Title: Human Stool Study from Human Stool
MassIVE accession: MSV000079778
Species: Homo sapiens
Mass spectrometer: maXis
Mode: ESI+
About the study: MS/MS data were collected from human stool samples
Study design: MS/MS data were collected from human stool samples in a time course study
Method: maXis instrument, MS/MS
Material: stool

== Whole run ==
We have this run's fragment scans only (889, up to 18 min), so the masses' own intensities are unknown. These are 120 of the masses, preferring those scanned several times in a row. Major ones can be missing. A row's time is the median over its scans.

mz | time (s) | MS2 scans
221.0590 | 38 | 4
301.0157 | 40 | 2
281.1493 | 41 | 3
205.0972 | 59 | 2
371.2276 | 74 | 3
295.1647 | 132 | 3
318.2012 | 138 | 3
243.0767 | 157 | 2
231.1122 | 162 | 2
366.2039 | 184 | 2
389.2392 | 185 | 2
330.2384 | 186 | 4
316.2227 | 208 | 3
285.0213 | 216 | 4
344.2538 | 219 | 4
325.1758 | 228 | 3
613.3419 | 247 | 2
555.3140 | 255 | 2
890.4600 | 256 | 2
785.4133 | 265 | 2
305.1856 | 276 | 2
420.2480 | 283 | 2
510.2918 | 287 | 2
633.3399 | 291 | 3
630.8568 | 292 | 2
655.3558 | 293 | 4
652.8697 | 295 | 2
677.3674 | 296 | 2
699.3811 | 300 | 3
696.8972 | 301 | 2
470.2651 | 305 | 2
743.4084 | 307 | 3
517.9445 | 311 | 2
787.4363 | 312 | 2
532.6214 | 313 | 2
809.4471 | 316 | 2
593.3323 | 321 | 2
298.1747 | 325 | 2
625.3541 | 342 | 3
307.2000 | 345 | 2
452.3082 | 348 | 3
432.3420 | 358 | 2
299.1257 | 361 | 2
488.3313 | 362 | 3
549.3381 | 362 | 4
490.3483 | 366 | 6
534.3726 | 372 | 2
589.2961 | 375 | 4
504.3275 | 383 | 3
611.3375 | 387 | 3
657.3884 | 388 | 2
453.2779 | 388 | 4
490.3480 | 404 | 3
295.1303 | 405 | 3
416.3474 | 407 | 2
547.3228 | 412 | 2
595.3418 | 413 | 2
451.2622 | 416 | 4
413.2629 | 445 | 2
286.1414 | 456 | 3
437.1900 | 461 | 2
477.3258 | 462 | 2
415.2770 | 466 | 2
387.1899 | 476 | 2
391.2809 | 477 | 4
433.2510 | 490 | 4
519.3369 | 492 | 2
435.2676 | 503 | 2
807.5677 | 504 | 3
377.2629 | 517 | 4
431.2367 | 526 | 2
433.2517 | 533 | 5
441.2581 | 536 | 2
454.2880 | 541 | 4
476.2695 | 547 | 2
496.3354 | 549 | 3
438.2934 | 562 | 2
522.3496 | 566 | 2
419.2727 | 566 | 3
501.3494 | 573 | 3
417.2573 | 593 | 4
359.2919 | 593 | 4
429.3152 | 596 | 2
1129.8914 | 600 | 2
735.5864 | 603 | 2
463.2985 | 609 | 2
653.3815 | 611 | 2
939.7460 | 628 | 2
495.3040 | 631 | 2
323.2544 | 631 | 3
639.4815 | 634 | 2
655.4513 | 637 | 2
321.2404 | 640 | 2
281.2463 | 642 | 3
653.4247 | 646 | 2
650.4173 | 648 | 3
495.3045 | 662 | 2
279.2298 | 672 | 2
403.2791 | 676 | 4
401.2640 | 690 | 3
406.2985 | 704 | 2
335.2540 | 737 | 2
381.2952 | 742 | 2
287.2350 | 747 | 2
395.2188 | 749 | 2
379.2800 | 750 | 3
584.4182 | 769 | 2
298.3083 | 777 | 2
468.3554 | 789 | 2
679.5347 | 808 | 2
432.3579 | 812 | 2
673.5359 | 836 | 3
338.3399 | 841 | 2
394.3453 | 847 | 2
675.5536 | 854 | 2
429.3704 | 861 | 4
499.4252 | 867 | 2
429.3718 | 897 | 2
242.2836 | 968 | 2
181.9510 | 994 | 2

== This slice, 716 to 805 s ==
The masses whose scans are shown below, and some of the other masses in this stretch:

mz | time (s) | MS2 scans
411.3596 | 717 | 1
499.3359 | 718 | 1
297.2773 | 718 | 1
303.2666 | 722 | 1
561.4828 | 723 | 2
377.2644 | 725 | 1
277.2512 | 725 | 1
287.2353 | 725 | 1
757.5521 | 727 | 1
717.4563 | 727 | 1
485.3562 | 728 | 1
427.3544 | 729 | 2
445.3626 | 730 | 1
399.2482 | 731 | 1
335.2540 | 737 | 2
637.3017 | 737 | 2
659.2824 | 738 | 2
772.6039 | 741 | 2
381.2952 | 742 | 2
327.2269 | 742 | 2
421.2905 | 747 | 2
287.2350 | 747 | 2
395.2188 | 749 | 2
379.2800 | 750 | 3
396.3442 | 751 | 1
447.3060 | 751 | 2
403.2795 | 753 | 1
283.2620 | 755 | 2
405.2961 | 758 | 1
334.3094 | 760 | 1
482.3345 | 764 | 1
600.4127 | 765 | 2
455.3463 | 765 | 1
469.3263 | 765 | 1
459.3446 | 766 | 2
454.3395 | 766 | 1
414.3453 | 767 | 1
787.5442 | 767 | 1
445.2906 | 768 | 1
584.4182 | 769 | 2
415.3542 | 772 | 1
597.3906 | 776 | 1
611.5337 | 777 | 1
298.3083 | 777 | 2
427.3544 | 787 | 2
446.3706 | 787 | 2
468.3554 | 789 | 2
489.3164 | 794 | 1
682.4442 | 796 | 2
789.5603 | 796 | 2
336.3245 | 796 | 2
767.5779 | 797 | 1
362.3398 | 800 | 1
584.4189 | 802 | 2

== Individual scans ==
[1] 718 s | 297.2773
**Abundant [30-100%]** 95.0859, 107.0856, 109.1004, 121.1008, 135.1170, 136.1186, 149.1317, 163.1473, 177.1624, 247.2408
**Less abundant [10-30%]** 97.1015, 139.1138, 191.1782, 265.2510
A weak lead: FA 18:1 methyl ester, C19H36O2, [M+H]+. Estimated probability 0.56.
Peaks:
  95.0859 C7H11+
  97.1015 C7H13+
  107.0856 C8H11+
  109.1004 C8H13+
  121.1008 C9H13+
  135.1170 C10H15+
  149.1317 C11H17+
  163.1473 C12H19+
  247.2408 C18H31+
  265.2510 C18H33O+ (CH4O lost)

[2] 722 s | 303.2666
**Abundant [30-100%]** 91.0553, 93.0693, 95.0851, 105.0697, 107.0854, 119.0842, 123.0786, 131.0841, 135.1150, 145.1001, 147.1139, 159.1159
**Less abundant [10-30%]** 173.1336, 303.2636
Tentative composition C21H35O+. Estimated probability 0.76.
Peaks:
  91.0553 C7H7+
  93.0693 C7H9+
  95.0851 C7H11+
  105.0697 C8H9+
  107.0854 C8H11+
  119.0842 C9H11+
  123.0786 C8H11O+
  131.0841 C10H11+
  135.1150 C10H15+
  145.1001 C11H13+
  159.1159 C12H15+
  173.1336 C13H17+
  303.2636 precursor

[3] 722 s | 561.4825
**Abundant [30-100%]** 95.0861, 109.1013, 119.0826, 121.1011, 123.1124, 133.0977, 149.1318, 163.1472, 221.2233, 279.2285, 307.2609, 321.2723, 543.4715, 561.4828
Tentative composition C36H65O4+. This scan alone may not settle the call. Estimated probability 0.81.
Peaks:
  95.0861 C7H11+
  109.1013 C8H13+
  121.1011 C9H13+
  149.1318 C11H17+
  163.1472 C12H19+
  221.2233 C16H29+
  279.2285 C18H31O2+
  307.2609 C20H35O2+
  543.4715 C36H63O3+ (H2O lost)
  561.4828 precursor

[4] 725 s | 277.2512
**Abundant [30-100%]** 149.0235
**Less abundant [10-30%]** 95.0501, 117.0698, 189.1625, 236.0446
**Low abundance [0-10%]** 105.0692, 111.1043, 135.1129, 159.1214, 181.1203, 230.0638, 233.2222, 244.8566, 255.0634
Tentative composition C19H33O+. This scan alone may not settle the call. Much of the strong signal is not assigned to this ion.

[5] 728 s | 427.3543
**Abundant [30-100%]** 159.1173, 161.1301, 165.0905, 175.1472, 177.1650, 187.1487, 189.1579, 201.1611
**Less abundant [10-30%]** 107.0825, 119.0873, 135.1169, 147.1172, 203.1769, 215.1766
Tentative composition C29H47O2+. This scan alone may not settle the call. Estimated probability 0.86.
Peaks:
  135.1169 C10H15+
  147.1172 C11H15+
  159.1173 C12H15+
  161.1301 C12H17+
  165.0905 C10H13O2+
  175.1472 C13H19+
  177.1650 C13H21+
  187.1487 C14H19+
  201.1611 C15H21+
  203.1769 C15H23+
  215.1766 C16H23+

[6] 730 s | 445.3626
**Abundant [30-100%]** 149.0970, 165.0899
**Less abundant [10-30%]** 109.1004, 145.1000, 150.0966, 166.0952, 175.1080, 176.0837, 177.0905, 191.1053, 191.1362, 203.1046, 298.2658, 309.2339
Ion formula C29H49O3+; adduct and structure open. Estimated probability 0.94. Class: Prenol lipids. This scan alone may not settle the call.
Peaks:
  109.1004 C8H13+
  145.1000 C11H13+
  149.0970 C10H13O+
  165.0899 C10H13O2+
  177.0905 C11H13O2+
  191.1053 C12H15O2+
  203.1046 C13H15O2+

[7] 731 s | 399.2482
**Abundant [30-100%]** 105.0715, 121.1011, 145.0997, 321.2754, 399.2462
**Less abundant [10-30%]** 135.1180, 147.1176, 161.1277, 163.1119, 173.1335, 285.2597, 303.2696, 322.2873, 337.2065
Low-mass fragments fit 135.1180 C10H15+.

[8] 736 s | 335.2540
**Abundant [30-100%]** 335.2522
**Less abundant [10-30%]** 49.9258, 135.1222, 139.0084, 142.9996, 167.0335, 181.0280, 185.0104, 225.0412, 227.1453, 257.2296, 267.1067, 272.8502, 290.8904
Tentative composition C19H36NaO3+. Another ion of the same compound would help confirm this. Much of the strong signal is not assigned to this ion.

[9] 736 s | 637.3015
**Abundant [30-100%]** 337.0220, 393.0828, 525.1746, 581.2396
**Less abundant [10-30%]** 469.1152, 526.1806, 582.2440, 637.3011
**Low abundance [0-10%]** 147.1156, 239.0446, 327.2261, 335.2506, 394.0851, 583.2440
Tentative composition C33H51O8P2+. Estimated probability 0.58.
Ranked candidates for C33H50O8P2 [M+H]+:
  CC(C)(C)c1ccc(OP2(=O)OCC3(CO2)COP(=O)(Oc2ccc(C(C)(C)C)cc2C(C)(C)C)OC3)c(C(C)(C)C)c1 0.47
  none of these 0.53
Peaks:
  147.1156 C11H15+
  393.0828 C15H23O8P2+
  469.1152 C21H27O8P2+
  525.1746 C25H35O8P2+
  581.2396 C29H43O8P2+ (C4H8 lost)
  637.3011 precursor

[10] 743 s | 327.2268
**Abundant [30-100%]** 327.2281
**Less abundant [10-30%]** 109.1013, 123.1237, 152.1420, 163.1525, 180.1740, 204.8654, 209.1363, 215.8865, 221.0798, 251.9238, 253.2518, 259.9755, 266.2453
Tentative composition C20H32NaO2+. This scan alone may not settle the call. Much of the strong signal is not assigned to this ion.

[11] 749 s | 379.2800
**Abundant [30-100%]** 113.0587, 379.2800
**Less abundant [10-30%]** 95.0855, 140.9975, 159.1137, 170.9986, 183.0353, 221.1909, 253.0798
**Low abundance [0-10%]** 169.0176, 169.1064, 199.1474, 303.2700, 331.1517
Tentative composition C23H39O4+. This scan alone may not settle the call.

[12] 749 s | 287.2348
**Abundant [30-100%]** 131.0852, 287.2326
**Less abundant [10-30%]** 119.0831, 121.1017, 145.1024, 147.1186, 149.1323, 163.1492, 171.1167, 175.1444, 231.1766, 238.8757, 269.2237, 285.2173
Tentative composition C20H31O+.

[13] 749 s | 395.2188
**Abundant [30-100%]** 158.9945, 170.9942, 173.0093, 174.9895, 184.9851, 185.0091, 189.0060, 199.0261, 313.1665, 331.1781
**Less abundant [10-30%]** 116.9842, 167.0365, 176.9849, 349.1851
Not annotated.

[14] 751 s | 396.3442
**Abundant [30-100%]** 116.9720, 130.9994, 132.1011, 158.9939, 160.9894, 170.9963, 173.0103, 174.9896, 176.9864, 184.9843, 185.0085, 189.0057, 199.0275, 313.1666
Tentative composition C24H46NO3+. Much of the strong signal is not assigned to this ion.

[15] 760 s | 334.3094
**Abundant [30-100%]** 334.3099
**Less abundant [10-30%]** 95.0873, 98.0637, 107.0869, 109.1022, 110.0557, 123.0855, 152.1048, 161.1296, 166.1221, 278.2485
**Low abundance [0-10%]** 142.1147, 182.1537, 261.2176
Tentative composition C22H40NO+. This scan alone may not settle the call.

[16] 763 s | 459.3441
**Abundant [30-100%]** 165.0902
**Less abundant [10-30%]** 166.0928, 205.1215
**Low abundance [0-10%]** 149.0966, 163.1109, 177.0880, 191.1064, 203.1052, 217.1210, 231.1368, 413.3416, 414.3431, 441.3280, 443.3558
C29H47O4+; most likely C29H46O4 as [M+H]+. No structure assigned. Estimated probability 0.85. Class: Prenol lipids.
Ranked candidates for C29H46O4 [M+H]+:
  CC(=CCCC(C)CCCC(C)CCCC1(C)CCc2c(C)c(O)c(C)c(C)c2O1)C(=O)O (in silico) 0.13
  Cc1c(C)c2c(c(C=O)c1O)CCC(C)(C(=O)CCC(C)CCCC(C)CCCC(C)C)O2 0.10
  none of these 0.77
Peaks:
  149.0966 C10H13O+
  163.1109 C11H15O+
  165.0902 C10H13O2+
  191.1064 C12H15O2+
  203.1052 C13H15O2+
  205.1215 C13H17O2+
  217.1210 C14H17O2+
  231.1368 C15H19O2+
  413.3416 C28H45O2+ (CH2O2 lost)

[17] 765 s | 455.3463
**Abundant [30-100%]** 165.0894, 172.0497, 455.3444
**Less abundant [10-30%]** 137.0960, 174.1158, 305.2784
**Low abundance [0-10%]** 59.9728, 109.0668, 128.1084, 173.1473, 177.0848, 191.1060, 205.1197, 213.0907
No confident match or formula.

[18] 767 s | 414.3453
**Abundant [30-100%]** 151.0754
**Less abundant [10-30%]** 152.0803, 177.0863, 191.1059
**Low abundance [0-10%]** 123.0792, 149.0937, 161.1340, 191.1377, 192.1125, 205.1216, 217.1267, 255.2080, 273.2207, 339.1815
No annotation.

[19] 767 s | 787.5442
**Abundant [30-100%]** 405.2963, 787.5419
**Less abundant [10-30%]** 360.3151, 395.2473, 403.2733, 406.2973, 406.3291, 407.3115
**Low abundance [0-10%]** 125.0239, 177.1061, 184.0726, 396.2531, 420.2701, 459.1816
Tentative composition C48H76NaO7+. Estimated probability 0.84. Class: Steroids and steroid derivatives. Another ion of the same compound would help confirm this.
Peaks:
  125.0239 C6H5O3+
  787.5419 precursor

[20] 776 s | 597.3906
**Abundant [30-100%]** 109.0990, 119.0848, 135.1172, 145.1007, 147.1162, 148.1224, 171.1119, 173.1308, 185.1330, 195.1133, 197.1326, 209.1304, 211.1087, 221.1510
Tentative composition C40H53O4+. Estimated probability 0.54.
Peaks:
  109.0990 C8H13+
  119.0848 C9H11+
  135.1172 C10H15+
  145.1007 C11H13+
  147.1162 C11H15+
  173.1308 C13H17+
  185.1330 C14H17+
  197.1326 C15H17+
  209.1304 C16H17+
  211.1087 C15H15O+
  221.1510 C14H21O2+

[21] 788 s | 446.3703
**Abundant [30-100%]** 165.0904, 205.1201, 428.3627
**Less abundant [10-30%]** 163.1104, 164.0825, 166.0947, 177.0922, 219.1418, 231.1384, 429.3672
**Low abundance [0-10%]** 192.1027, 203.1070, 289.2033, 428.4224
Tentative formulas, best first: C27H48N3O2+ 0.20.

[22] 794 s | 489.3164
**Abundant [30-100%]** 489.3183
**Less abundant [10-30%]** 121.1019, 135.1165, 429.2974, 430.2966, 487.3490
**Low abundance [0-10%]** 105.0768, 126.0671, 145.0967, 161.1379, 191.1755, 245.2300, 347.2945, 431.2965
Mass differences fit C2H4O2 to 429.2974. Low-mass fragments fit 121.1019 C9H13+.

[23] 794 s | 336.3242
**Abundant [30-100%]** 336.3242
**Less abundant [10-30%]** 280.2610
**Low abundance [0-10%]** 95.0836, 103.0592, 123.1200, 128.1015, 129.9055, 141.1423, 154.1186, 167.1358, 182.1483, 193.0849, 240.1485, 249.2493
Tentative composition C22H42NO+. This scan alone may not settle the call.

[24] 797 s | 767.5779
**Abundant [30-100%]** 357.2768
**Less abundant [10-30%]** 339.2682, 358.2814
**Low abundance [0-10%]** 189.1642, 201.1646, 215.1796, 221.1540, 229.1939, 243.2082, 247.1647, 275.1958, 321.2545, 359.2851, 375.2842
C48H79O7+; most likely C48H78O7 as [M+H]+. No structure assigned. Estimated probability 0.90. Class: Steroids and steroid derivatives.
Ranked candidates for C48H78O7 [M+H]+:
  CC(CCC(=O)OC1CCC2(C)C(C1)CC(O)C1C2CCC2(C)C(C(C)CCC(=O)O)CCC12)C1CCC2C3C(O)CC4CC(O)CCC4(C)C3CCC12C 0.12
  CC(CCC(=O)OC1CCC2(C)C(CCC3C2CC(O)C2(C)C(C(C)CCC(=O)O)CCC32)C1)C1CCC2C3CCC4CC(O)CCC4(C)C3CC(O)C12C 0.08
  CC(CCC(=O)O)C1CCC2C3C(O)CC4CC(OC(=O)CCC(C)C5CCC6C7CCC8CC(O)CCC8(C)C7CC(O)C56C)CCC4(C)C3CCC12C 0.03
  CC(CCC(=O)OC1CCC2(C)C(C1)CC(O)C1C2CCC2(C)C(C(C)CCC(=O)O)CCC12)C1CCC2C3CC(O)C4CC(O)CCC4(C)C3CCC12C 0.03
  CC(CCC(=O)OC1CC2CC(O)CCC2(C)C2CCC3(C)C(C(C)CCC(=O)O)CCC3C12)C1CCC2C3C(O)CC4CC(O)CCC4(C)C3CCC12C 0.03
  none of these 0.71
Peaks:
  339.2682 C24H35O+
  357.2768 C24H37O2+

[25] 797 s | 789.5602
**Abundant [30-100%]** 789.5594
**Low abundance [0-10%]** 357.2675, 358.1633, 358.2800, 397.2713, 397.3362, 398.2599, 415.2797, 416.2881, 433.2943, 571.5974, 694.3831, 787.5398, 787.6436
Appears at about the same time as scan 24, and together they fit one molecule, C48H78O7, as [M+H]+ there and [M+Na]+ here. So this ion is probably C48H78NaO7+.

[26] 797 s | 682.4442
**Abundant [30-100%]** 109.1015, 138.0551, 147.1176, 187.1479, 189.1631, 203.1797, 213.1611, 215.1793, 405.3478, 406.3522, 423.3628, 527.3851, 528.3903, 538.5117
[M+H]+ of C44H59NO5; a weak lead is 7-Epizucchini factor A, CC1(COC(=O)c2ccccc2)CCC2(C)CCC3(C)C4=C(CCC3(C)C2C1)C1(C)CCC(OC(=O)c2ccc(N)cc2)C(C)(C)C1CC4O or something close to it. Estimated probability 0.51.
Ranked candidates for C44H59NO5 [M+H]+:
  7-Epizucchini factor A, CC1(COC(=O)c2ccccc2)CCC2(C)CCC3(C)C4=C(CCC3(C)C2C1)C1(C)CCC(OC(=O)c2ccc(N)cc2)C(C)(C)C1CC4O 0.42
  none of these 0.58
Peaks:
  109.1015 C8H13+
  138.0551 C7H8NO2+
  147.1176 C11H15+
  187.1479 C14H19+
  189.1631 C14H21+
  203.1797 C15H23+
  213.1611 C16H21+
  215.1793 C16H23+
  405.3478 C30H45+
  423.3628 C30H47O+
  527.3851 C37H51O2+

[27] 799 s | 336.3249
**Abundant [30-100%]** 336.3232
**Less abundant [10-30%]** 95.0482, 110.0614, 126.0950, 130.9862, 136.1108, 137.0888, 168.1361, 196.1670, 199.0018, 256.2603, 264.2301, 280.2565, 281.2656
Tentative composition C22H42NO+. This scan alone may not settle the call.

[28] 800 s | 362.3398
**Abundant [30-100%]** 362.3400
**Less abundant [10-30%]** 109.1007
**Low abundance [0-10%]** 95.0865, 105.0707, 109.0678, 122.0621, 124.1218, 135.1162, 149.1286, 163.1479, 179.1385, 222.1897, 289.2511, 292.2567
Tentative composition C24H44NO+. This scan alone may not settle the call.

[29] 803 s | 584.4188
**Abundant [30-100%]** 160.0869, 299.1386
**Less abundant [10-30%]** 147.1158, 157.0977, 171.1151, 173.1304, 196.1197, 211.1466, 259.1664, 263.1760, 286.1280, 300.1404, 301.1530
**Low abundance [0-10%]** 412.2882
Not annotated.

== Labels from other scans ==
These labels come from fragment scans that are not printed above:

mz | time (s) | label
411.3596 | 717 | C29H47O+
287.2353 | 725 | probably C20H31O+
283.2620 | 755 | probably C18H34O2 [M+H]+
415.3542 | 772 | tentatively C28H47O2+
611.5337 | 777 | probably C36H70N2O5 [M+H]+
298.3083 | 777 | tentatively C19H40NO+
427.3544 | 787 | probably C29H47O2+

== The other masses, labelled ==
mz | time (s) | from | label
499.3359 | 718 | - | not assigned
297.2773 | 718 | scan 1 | tentatively FA 18:1 methyl ester, C19H36O2 [M+H]+
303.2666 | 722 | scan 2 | tentatively C21H35O+
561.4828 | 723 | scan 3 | tentatively C36H65O4+
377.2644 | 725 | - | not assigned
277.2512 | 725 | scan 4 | tentatively C19H33O+ (the spectrum may be mixed)
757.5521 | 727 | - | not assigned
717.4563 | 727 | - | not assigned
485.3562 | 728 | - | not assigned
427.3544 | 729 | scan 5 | tentatively C29H47O2+
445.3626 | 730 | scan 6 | probably C29H49O3+
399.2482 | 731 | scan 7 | not assigned
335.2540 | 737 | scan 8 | tentatively C19H36NaO3+ (the spectrum may be mixed)
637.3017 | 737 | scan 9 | tentatively C33H51O8P2+
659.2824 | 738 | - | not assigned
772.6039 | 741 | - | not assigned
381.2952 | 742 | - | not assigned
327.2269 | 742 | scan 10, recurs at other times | tentatively C20H32NaO2+ (the spectrum may be mixed) (perhaps background, or a peak's tail)
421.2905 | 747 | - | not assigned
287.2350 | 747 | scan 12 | tentatively C20H31O+
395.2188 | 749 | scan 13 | not assigned
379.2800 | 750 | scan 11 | tentatively C23H39O4+
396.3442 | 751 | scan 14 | tentatively C24H46NO3+ (the spectrum may be mixed)
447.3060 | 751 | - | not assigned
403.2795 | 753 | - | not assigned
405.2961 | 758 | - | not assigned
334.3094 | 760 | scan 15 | tentatively C22H40NO+
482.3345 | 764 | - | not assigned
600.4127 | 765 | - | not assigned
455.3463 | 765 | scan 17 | not assigned
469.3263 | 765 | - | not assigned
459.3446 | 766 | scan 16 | probably C29H46O4 [M+H]+
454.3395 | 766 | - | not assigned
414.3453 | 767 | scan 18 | not assigned
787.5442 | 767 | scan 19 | tentatively C48H76NaO7+
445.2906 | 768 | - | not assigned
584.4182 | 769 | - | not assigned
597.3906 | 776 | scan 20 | tentatively C40H53O4+
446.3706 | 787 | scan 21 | not assigned
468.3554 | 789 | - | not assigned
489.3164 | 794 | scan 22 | not assigned
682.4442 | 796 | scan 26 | tentatively 7-Epizucchini factor A or an isomer, C44H59NO5 [M+H]+
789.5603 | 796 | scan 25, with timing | probably [M+Na]+ of the molecule that gives 767.5779 (C48H78O7)
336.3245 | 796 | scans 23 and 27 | tentatively C22H42NO+
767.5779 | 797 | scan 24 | probably C48H78O7 [M+H]+
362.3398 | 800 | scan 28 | tentatively C24H44NO+
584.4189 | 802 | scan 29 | not assigned

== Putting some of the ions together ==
- At 797 s, 2 masses probably come from one molecule, C48H78O7: 767.5779 [M+H]+ and 789.5603 [M+Na]+.